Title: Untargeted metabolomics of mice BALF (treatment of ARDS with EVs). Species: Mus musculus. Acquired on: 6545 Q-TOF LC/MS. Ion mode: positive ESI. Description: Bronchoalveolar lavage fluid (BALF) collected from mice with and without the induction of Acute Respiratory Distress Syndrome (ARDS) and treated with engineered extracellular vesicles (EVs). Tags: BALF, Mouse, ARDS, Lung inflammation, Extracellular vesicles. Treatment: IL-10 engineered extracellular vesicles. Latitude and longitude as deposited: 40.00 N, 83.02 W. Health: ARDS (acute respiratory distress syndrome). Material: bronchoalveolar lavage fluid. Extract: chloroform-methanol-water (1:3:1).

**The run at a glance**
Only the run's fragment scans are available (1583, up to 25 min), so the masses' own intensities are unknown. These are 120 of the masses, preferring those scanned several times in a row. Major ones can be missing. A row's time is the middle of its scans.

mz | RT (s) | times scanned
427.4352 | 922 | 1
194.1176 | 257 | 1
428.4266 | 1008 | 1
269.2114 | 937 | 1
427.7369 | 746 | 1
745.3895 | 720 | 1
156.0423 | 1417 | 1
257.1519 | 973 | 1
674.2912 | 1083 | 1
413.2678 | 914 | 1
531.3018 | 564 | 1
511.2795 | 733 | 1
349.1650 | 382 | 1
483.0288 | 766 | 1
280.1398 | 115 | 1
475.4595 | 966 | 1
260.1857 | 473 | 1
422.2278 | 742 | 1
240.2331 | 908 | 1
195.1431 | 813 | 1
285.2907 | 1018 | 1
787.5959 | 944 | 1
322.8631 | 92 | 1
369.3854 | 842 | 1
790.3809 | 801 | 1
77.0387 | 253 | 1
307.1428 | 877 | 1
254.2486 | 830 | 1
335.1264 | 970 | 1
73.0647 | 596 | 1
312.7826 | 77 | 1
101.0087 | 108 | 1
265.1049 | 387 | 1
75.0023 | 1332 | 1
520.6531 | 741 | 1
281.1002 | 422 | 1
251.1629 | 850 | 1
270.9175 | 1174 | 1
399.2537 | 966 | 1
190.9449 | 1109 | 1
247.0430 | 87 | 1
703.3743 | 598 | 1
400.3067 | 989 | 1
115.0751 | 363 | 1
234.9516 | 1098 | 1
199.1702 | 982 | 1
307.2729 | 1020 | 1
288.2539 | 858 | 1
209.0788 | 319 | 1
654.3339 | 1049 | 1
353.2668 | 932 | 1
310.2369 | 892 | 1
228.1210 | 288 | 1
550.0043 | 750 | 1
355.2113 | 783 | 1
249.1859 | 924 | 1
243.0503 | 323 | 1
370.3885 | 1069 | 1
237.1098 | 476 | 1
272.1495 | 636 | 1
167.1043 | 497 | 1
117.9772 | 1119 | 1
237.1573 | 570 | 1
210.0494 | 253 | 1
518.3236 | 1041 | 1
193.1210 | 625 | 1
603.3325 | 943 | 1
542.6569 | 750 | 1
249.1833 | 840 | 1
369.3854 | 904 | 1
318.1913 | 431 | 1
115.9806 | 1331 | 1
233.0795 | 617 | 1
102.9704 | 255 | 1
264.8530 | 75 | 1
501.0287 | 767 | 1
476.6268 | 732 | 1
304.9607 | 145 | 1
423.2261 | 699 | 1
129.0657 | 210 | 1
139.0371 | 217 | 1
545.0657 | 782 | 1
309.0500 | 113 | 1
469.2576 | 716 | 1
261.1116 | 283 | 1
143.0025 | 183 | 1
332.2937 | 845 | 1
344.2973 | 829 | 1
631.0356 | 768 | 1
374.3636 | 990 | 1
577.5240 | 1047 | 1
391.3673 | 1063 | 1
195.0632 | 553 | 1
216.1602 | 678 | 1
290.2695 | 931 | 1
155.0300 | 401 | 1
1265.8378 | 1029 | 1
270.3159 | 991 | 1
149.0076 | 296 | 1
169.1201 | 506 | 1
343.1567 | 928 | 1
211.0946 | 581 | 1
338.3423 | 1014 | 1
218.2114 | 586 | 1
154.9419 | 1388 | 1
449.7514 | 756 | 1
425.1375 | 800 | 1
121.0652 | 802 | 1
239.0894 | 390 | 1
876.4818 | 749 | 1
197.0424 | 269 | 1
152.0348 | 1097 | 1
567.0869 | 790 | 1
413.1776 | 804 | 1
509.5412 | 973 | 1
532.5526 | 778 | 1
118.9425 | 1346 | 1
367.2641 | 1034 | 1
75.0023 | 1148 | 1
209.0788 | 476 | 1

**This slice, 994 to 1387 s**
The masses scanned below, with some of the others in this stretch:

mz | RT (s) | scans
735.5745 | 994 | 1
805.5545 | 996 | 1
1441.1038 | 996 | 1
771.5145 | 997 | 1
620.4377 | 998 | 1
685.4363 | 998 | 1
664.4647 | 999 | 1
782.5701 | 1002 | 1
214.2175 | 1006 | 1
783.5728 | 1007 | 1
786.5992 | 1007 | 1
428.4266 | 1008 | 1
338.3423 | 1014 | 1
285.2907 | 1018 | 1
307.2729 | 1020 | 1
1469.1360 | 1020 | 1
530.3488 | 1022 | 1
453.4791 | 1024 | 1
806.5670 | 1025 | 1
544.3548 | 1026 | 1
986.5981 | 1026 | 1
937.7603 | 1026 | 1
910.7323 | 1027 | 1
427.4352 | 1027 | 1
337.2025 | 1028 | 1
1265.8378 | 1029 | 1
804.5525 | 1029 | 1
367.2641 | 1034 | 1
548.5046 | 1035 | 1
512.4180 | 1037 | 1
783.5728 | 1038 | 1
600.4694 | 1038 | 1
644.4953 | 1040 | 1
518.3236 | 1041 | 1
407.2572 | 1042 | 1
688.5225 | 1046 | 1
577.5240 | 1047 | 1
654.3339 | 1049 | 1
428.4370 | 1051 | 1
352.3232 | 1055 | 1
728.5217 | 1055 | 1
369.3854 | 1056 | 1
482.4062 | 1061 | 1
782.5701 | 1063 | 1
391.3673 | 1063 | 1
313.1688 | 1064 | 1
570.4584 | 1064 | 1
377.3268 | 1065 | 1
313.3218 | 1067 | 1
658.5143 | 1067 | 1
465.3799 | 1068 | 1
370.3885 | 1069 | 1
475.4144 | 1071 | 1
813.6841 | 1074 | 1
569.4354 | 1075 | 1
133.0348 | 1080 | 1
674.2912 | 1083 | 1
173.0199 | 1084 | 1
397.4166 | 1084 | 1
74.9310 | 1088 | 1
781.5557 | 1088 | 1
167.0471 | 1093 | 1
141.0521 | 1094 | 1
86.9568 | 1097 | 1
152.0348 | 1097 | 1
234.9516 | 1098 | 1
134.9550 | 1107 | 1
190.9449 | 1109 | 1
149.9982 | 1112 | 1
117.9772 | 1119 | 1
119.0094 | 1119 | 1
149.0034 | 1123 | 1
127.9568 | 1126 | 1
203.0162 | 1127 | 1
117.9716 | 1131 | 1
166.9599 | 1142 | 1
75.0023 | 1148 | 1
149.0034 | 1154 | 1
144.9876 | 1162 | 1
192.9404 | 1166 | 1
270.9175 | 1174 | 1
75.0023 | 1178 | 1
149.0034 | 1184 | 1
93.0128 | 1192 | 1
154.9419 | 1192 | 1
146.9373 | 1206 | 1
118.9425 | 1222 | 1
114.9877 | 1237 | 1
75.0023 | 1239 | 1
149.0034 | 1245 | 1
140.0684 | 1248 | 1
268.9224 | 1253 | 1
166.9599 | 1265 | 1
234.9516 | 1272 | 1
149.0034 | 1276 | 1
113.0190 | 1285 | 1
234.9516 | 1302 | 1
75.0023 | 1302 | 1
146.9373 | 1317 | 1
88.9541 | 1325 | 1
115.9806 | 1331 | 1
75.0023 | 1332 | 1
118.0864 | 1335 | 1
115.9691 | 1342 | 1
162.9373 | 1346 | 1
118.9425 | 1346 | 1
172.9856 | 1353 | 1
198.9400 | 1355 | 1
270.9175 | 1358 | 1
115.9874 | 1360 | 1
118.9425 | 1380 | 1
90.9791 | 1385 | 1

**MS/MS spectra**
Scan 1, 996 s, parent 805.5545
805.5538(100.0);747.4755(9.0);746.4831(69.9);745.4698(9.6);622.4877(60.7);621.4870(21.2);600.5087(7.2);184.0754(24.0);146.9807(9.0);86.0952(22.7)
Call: Best ion formula, uncertain: C44H80NNaO8P+. The selected precursor is its M+1 isotope peak.

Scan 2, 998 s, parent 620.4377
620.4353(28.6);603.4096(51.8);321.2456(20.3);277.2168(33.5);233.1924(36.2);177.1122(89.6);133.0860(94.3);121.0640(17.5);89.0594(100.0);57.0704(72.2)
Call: Ion formula C32H62NO10+; adduct and structure open.
Peak assignments:
57.0704 C4H9+
89.0594 C4H9O2+
121.0640 C8H9O+
133.0860 C6H13O3+
177.1122 C8H17O4+
277.2168 C18H29O2+
603.4096 C32H59O10+ (loss of NH3)
620.4353 precursor

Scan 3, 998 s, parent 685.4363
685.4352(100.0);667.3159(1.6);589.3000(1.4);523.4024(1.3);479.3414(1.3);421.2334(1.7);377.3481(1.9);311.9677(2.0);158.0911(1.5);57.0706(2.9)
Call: Best ion formula, uncertain: C42H63NaO4P+. This ion alone may not settle the call.

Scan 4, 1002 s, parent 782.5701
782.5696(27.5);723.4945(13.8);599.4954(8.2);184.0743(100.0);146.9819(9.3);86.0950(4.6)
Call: Ion formula C42H82NNaO8P+; adduct and structure open. Class: Glycerophospholipids.
Peak assignments:
146.9819 C2H5NaO4P+
723.4945 C39H73NaO8P+ (loss of C3H9N)
782.5696 precursor

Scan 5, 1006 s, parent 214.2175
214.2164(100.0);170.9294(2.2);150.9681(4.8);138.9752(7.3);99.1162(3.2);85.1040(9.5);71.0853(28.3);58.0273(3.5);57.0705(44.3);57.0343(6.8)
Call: Ion formula C13H28NO+; adduct and structure open.
Peak assignments:
57.0343 C3H5O+
57.0705 C4H9+
71.0853 C5H11+
99.1162 C7H15+
214.2164 precursor

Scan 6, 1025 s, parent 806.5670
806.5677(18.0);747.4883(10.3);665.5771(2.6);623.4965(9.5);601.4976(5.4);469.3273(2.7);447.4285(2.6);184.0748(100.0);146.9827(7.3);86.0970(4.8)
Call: C46H81NO8P+; most likely C46H80NO8P as [M+H]+. No structure assigned. Class: Glycerophospholipids.
Peak assignments:
86.0970 C5H12N+
601.4976 C35H70O5P+
806.5677 precursor

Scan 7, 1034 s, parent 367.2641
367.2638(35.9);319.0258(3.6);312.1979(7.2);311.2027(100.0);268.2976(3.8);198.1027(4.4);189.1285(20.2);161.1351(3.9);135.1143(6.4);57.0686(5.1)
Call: Precursor loses C4H8 to 311.2027. Tentative formulas, best first: C25H35O2+, score 0.69. If C25H35O2+: peaks explained: 311.2027 C21H27O2+, 189.1285 C13H17O+. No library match.

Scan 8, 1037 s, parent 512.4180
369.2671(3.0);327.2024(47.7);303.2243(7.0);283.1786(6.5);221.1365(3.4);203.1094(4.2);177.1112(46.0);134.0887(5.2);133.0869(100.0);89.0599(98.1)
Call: C26H58NO8+; most likely C26H54O8 as [M+NH4]+. No structure assigned. Class: Organooxygen compounds.
Peak assignments:
89.0599 C4H9O2+
133.0869 C6H13O3+
177.1112 C8H17O4+
327.2024 C14H31O8+

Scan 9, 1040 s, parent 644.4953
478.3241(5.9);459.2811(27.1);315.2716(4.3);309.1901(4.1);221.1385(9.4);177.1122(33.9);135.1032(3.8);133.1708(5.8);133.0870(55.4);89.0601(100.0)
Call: C32H70NO11+; most likely C32H66O11 as [M+NH4]+. No structure assigned. Class: Organooxygen compounds.
Structure candidates for C32H66O11 [M+NH4]+, most likely first:
CCCCCCCCCCCCOCCOCCOCCOCCOCCOCCOCCOCCOCCOCCO: 0.37
CC(C)CC(C)CC(CC(C)C)OCCOCCOCCOCCOCCOCCOCCOCCOCCOCCO: 0.06
CCCCCCCCCCC(C)OCCOCCOCCOCCOCCOCCOCCOCCOCCOCCO (in silico): 0.04
none of these: 0.53
Peak assignments:
89.0601 C4H9O2+
133.0870 C6H13O3+
177.1122 C8H17O4+
221.1385 C10H21O5+
309.1901 C14H29O7+
459.2811 C20H43O11+

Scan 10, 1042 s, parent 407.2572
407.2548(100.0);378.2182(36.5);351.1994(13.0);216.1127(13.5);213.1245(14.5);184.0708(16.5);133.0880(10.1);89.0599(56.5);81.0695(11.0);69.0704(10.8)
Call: No confident formula. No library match.

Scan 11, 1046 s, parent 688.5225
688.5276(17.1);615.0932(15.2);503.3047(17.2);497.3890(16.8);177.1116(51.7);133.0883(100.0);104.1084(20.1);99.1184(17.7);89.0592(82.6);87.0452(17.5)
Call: Best ion formula, uncertain: C34H74NO12+. Class: Organooxygen compounds.
Peak assignments:
87.0452 C4H7O2+
89.0592 C4H9O2+
177.1116 C8H17O4+
503.3047 C22H47O12+
688.5276 precursor

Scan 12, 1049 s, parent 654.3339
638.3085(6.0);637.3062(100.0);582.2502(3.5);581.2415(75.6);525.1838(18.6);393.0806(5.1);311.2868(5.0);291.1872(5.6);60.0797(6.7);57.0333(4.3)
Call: Best ion formula, uncertain: C33H54NO8P2+. The call may need more than this one scan.
Structure candidates for C33H50O8P2 [M+NH4]+, most likely first:
CC(C)(C)c1ccc(OP2(=O)OCC3(CO2)COP(=O)(Oc2ccc(C(C)(C)C)cc2C(C)(C)C)OC3)c(C(C)(C)C)c1: 0.25
none of these: 0.75
Peak assignments:
57.0333 C3H5O+
525.1838 C25H35O8P2+
581.2415 C29H43O8P2+ (loss of C4H11N)
637.3062 C33H51O8P2+ (loss of NH3)

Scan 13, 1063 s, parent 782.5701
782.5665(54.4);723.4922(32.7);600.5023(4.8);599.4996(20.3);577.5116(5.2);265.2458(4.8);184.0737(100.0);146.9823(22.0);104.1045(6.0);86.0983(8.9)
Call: Best ion formula, uncertain: C42H82NNaO8P+.
Peak assignments:
146.9823 C2H5NaO4P+
723.4922 C39H73NaO8P+ (loss of C3H9N)
782.5665 precursor

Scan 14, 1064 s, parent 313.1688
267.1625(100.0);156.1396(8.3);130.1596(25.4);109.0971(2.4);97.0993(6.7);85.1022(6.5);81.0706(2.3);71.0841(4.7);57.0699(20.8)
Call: Precursor loses CH2O2 to 267.1625. Tentative formulas, best first: C15H26N2O3P+, score 0.48; C16H26ClN2O2+, score 0.33; C17H21N4O2+, score 0.16. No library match.

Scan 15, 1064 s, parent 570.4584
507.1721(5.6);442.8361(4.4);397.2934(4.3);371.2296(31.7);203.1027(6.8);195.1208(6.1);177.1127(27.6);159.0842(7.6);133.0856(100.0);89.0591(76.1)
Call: C29H64NO9+; most likely C29H60O9 as [M+NH4]+. No structure assigned. Class: Organooxygen compounds.
Structure candidates for C29H60O9 [M+NH4]+, most likely first:
CCCCCCCCCCCC(C)OCCOCCOCCOCCOCCOCCOCCOCCO: 0.26
CCCCCCCCCCCCCOCCOCCOCCOCCOCCOCCOCCOCCO: 0.14
CCCCCCCCCCC(CC)OCCOCCOCCOCCOCCOCCOCCOCCO (in silico): 0.04
CCCCCCC(CCCCCC)OCCOCCOCCOCCOCCOCCOCCOCCO (in silico): 0.03
none of these: 0.53
Peak assignments:
89.0591 C4H9O2+
133.0856 C6H13O3+
177.1127 C8H17O4+
371.2296 C16H35O9+

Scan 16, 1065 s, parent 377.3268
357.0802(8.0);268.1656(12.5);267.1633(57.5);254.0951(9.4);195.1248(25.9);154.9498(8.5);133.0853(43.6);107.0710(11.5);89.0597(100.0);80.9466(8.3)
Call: Best ion formula, uncertain: C21H45O5+. Class: Organooxygen compounds.
Structure candidates for C21H44O5 [M+H]+, most likely first:
2-[2-[2-(2-tridecoxyethoxy)ethoxy]ethoxy]ethanol, CCCCCCCCCCCCCOCCOCCOCCOCCO: 0.38
none of these: 0.62
Peak assignments:
107.0710 C4H11O3+

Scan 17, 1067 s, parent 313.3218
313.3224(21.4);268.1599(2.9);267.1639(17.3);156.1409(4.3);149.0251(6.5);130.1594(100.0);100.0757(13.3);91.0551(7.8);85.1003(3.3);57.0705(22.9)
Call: C19H41N2O+; most likely C19H40N2O as [M+H]+. No structure assigned. Class: Organic carbonic acids and derivatives.
Structure candidates for C19H40N2O [M+H]+, most likely first:
1,1-dibutyl-3-decylurea, CCCCCCCCCCNC(=O)N(CCCC)CCCC: 0.28
none of these: 0.72
Peak assignments:
57.0705 C4H9+
91.0551 C7H7+
100.0757 C5H10NO+
130.1594 C8H20N+
313.3224 precursor

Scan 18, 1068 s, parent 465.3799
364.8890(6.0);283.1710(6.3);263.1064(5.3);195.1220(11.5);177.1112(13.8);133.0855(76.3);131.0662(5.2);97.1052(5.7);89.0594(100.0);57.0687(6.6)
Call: C25H53O7+; most likely C25H52O7 as [M+H]+. No structure assigned. Class: Organooxygen compounds.
Structure candidates for C25H52O7 [M+H]+, most likely first:
CCCCCCCCCCCCCOCCOCCOCCOCCOCCOCCO: 0.18
CCCCCCCCCCCC(C)OCCOCCOCCOCCOCCOCCO (in silico): 0.09
none of these: 0.73
Peak assignments:
57.0687 C4H9+
195.1220 C8H19O5+

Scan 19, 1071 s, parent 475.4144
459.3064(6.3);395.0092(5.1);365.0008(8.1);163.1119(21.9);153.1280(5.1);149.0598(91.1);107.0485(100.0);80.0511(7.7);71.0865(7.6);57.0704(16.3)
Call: C31H55O3+; most likely C31H54O3 as [M+H]+. No structure assigned. Class: Fatty Acyls.
Structure candidates for C31H54O3 [M+H]+, most likely first:
octadecyl 3-(3-tert-butyl-4-hydroxyphenyl)propanoate, CCCCCCCCCCCCCCCCCCOC(=O)CCc1ccc(O)c(C(C)(C)C)c1: 0.48
none of these: 0.52
Peak assignments:
57.0704 C4H9+
71.0865 C5H11+
107.0485 C7H7O+
149.0598 C9H9O2+
153.1280 C10H17O+
163.1119 C11H15O+

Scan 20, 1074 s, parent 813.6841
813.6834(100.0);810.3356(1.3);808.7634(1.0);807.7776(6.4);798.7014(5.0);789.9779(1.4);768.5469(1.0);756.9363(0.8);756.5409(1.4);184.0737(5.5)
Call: Lipid: SM 42:2;O2 (C47H93N2O6P, [M+H]+).
Peak assignments:
184.0737 C5H15NO4P+
813.6834 precursor

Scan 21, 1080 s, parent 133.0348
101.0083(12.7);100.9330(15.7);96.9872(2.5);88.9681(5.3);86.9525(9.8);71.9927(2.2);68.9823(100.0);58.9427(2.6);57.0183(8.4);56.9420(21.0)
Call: Likely magnesium adduct ion: MgC3H9O4+.

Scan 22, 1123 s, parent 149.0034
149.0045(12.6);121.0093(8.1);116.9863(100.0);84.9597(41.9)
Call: Reads as inorganic or metal-containing ion.

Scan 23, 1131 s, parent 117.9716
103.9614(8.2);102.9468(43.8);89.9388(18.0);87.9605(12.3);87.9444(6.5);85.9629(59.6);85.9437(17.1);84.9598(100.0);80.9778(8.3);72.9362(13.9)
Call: Reads as inorganic or metal-containing ion.

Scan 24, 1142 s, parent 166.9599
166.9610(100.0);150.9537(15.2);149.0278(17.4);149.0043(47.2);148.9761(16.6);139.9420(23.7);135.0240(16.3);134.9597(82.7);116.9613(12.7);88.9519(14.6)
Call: Reads as inorganic or metal-containing ion. This scan alone may not settle the call.

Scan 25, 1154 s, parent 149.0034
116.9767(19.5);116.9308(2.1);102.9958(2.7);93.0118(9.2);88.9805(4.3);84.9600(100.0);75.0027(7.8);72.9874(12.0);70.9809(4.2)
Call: Reads as inorganic or metal-containing ion.

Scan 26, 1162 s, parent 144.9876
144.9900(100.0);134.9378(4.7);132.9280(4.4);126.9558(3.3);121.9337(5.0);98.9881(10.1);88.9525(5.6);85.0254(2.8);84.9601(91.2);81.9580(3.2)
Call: Reads as inorganic or metal-containing ion.

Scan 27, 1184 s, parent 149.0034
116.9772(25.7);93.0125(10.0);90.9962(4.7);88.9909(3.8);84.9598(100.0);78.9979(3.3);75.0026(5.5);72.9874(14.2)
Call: Reads as inorganic or metal-containing ion.

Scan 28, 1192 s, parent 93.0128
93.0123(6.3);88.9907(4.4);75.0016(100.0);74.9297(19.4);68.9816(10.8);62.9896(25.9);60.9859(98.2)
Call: CH5N2OS+; most likely CH4N2OS as [M+H]+. No structure assigned.
Structure candidates for CH4N2OS [M+H]+, most likely first:
hydroxythiourea, NC(=S)NO: 0.11
diazenyl-methyl-oxidosulfanium, C[S+]([O-])N=N: 0.07
hydroxy (1E)-N-aminomethanimidothioate, NN=CSO: 0.04
hydroxy carbamimidothioate, N=C(N)SO: 0.03
methoxysulfanyldiazene, COSN=N: 0.03
none of these: 0.72

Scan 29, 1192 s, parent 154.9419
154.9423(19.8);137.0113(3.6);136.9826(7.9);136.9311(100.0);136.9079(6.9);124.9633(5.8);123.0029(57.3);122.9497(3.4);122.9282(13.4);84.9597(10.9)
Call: Reads as inorganic or metal-containing ion.

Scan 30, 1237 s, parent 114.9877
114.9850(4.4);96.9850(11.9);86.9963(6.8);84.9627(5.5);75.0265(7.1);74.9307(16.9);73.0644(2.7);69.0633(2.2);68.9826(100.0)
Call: Reads as inorganic or metal-containing ion. This scan alone may not settle the call.

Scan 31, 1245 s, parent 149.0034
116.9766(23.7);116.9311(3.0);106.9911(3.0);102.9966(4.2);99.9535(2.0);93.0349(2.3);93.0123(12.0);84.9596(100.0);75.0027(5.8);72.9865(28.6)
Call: Reads as inorganic or metal-containing ion.

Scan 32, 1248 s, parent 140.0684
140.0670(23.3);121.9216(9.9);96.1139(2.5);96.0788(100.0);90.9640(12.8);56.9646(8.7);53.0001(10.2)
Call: Best ion formula, uncertain: C5H11NNaO2+.
Structure candidates for C5H11NO2 [M+Na]+, most likely first:
VALINE, CC(C)C(N)C(=O)O: 0.13
none of these: 0.87
Peak assignments:
53.0001 CH2NaO+ (loss of C4H9NO)
96.0788 C4H11NNa+ (loss of CO2)
140.0670 precursor

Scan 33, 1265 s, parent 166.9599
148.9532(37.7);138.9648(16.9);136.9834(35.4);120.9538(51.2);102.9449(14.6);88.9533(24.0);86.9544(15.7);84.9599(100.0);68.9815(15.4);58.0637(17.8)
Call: Reads as inorganic or metal-containing ion.

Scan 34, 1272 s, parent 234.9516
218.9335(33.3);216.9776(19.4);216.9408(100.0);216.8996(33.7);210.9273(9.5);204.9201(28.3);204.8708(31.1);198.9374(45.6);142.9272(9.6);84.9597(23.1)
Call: Reads as inorganic or metal-containing ion. This scan alone may not settle the call.

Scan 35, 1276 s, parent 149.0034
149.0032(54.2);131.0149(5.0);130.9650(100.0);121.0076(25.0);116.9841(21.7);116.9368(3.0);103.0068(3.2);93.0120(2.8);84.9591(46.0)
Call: Reads as inorganic or metal-containing ion.

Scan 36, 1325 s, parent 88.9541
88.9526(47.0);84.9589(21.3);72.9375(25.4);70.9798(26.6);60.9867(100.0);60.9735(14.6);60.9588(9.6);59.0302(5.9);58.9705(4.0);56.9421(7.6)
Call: Reads as inorganic or metal-containing ion.

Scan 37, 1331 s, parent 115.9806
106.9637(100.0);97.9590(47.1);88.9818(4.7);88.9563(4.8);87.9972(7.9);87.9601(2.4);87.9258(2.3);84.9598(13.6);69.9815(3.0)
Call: Reads as inorganic or metal-containing ion.

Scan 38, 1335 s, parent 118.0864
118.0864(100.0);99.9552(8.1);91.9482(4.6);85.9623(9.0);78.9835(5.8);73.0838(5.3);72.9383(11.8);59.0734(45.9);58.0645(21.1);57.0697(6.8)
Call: Ion formula C5H12NO2+; adduct and structure open. Class: Carboxylic acids and derivatives.
Peak assignments:
57.0697 C4H9+ (loss of CH3NO2)
58.0645 C3H8N+ (loss of C2H4O2)
118.0864 precursor

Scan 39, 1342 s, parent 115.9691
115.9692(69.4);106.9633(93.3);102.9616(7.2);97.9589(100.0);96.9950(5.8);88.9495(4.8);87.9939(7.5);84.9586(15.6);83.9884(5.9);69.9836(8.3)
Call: Reads as inorganic or metal-containing ion.

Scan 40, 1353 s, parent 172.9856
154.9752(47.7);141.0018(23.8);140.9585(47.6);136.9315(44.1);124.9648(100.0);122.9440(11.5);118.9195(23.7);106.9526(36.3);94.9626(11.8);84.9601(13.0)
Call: Reads as inorganic or metal-containing ion.

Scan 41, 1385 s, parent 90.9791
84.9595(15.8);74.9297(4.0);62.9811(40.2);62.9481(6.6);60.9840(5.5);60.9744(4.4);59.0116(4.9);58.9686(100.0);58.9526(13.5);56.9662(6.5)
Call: Reads as inorganic or metal-containing ion.

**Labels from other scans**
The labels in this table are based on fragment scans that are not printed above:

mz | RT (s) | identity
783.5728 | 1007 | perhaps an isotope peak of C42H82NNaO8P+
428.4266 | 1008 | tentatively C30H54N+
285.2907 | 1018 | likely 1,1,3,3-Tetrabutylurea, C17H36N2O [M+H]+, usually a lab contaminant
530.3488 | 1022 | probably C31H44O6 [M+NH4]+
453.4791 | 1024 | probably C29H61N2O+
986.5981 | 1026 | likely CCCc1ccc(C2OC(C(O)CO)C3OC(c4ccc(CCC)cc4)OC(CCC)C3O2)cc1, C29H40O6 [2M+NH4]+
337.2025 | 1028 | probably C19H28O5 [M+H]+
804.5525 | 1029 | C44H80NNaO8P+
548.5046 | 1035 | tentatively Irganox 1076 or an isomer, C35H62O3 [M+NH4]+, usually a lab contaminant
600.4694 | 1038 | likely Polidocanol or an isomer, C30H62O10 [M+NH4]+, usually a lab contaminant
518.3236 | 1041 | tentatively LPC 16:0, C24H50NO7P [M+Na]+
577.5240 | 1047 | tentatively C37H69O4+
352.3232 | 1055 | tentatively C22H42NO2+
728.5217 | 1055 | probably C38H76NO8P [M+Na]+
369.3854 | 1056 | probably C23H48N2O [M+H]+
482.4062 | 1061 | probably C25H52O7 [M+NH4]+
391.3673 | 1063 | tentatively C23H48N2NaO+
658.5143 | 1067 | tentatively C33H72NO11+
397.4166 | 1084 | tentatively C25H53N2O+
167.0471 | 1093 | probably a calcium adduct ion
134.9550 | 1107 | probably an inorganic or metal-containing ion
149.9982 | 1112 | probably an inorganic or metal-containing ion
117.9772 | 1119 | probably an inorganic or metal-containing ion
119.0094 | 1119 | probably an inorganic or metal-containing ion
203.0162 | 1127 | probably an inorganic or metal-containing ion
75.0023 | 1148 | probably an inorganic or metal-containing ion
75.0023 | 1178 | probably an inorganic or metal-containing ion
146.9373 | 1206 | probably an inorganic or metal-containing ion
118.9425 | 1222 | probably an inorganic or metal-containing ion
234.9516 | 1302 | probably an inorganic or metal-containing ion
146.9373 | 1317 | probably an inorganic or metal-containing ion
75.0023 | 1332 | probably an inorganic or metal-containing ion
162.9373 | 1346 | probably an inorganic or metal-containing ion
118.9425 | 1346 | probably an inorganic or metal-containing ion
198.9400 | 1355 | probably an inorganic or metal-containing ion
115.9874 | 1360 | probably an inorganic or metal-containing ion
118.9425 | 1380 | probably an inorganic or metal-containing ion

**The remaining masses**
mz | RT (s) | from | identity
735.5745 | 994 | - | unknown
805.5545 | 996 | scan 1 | perhaps an isotope peak of C44H80NNaO8P+
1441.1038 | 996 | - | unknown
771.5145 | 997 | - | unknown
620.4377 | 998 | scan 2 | C32H62NO10+, in a PEG-type series, so probably a contaminant
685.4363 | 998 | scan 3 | tentatively C42H63NaO4P+
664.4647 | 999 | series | likely an ethoxylated polymer, in a series 44.026 Da apart in neutral mass
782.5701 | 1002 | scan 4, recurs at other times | C42H82NNaO8P+ (perhaps background, or a peak's tail)
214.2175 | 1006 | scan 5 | C13H28NO+
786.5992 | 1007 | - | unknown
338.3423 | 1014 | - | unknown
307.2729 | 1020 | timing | probably [M+Na]+ of the molecule that gives 285.2907 (likely 1,1,3,3-Tetrabutylurea), usually a lab contaminant
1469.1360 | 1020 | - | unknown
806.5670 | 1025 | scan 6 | probably C46H80NO8P [M+H]+
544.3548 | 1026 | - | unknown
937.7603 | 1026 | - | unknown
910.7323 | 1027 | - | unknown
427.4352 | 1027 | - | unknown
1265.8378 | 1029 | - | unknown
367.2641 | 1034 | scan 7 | unknown
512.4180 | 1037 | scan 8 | probably C26H54O8 [M+NH4]+, in a PEG-type series, so probably a contaminant
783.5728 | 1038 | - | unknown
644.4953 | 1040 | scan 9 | probably C32H66O11 [M+NH4]+, in a PEG-type series, so probably a contaminant
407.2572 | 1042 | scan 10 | unknown
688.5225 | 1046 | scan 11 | tentatively C34H74NO12+, in a PEG-type series, so probably a contaminant
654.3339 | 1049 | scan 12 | tentatively C33H54NO8P2+
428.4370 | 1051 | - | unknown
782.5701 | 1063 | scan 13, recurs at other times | tentatively C42H82NNaO8P+ (perhaps background, or a peak's tail)
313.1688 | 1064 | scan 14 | unknown
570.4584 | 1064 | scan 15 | probably C29H60O9 [M+NH4]+
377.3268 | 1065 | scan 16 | tentatively C21H45O5+
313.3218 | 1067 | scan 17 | probably C19H40N2O [M+H]+
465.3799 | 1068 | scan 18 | probably C25H52O7 [M+H]+
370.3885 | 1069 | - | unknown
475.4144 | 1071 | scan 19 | probably C31H54O3 [M+H]+
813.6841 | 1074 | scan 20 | SM 42:2;O2, C47H93N2O6P [M+H]+
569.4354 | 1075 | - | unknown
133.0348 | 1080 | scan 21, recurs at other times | probably a magnesium adduct ion (perhaps background, or a peak's tail)
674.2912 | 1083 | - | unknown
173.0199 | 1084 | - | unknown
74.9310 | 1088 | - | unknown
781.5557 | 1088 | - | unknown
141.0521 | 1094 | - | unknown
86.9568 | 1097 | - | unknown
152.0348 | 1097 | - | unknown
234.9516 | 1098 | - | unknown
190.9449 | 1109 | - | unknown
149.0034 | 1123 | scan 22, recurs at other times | probably an inorganic or metal-containing ion (perhaps background, or a peak's tail)
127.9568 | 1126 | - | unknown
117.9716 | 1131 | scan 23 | probably an inorganic or metal-containing ion
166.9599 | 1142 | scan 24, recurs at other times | probably an inorganic or metal-containing ion (perhaps background, or a peak's tail)
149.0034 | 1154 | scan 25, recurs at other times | probably an inorganic or metal-containing ion (perhaps background, or a peak's tail)
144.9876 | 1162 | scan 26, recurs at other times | probably an inorganic or metal-containing ion (perhaps background, or a peak's tail)
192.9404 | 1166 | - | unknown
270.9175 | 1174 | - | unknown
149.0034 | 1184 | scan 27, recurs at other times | probably an inorganic or metal-containing ion (perhaps background, or a peak's tail)
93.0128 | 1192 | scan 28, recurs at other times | probably CH4N2OS [M+H]+ (perhaps background, or a peak's tail)
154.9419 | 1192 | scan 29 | probably an inorganic or metal-containing ion
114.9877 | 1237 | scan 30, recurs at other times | probably an inorganic or metal-containing ion (perhaps background, or a peak's tail)
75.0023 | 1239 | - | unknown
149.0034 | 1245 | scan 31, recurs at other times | probably an inorganic or metal-containing ion (perhaps background, or a peak's tail)
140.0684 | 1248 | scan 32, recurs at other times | tentatively C5H11NNaO2+ (perhaps background, or a peak's tail)
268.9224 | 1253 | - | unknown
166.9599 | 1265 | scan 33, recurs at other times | probably an inorganic or metal-containing ion (perhaps background, or a peak's tail)
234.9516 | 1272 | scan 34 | probably an inorganic or metal-containing ion
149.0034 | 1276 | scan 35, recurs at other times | probably an inorganic or metal-containing ion (perhaps background, or a peak's tail)
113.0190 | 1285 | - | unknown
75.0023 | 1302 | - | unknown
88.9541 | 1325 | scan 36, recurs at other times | probably an inorganic or metal-containing ion (perhaps background, or a peak's tail)
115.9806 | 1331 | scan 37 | probably an inorganic or metal-containing ion
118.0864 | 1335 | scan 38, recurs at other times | C5H12NO2+ (perhaps background, or a peak's tail)
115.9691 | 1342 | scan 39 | probably an inorganic or metal-containing ion
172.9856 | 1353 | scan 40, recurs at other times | probably an inorganic or metal-containing ion (perhaps background, or a peak's tail)
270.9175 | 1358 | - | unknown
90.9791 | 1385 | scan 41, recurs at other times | probably an inorganic or metal-containing ion (perhaps background, or a peak's tail)

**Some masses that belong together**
- At 1018 s, 2 masses probably come from one molecule, likely 1,1,3,3-Tetrabutylurea (C17H36N2O), usually a lab contaminant: 285.2907 [M+H]+ and 307.2729 [M+Na]+.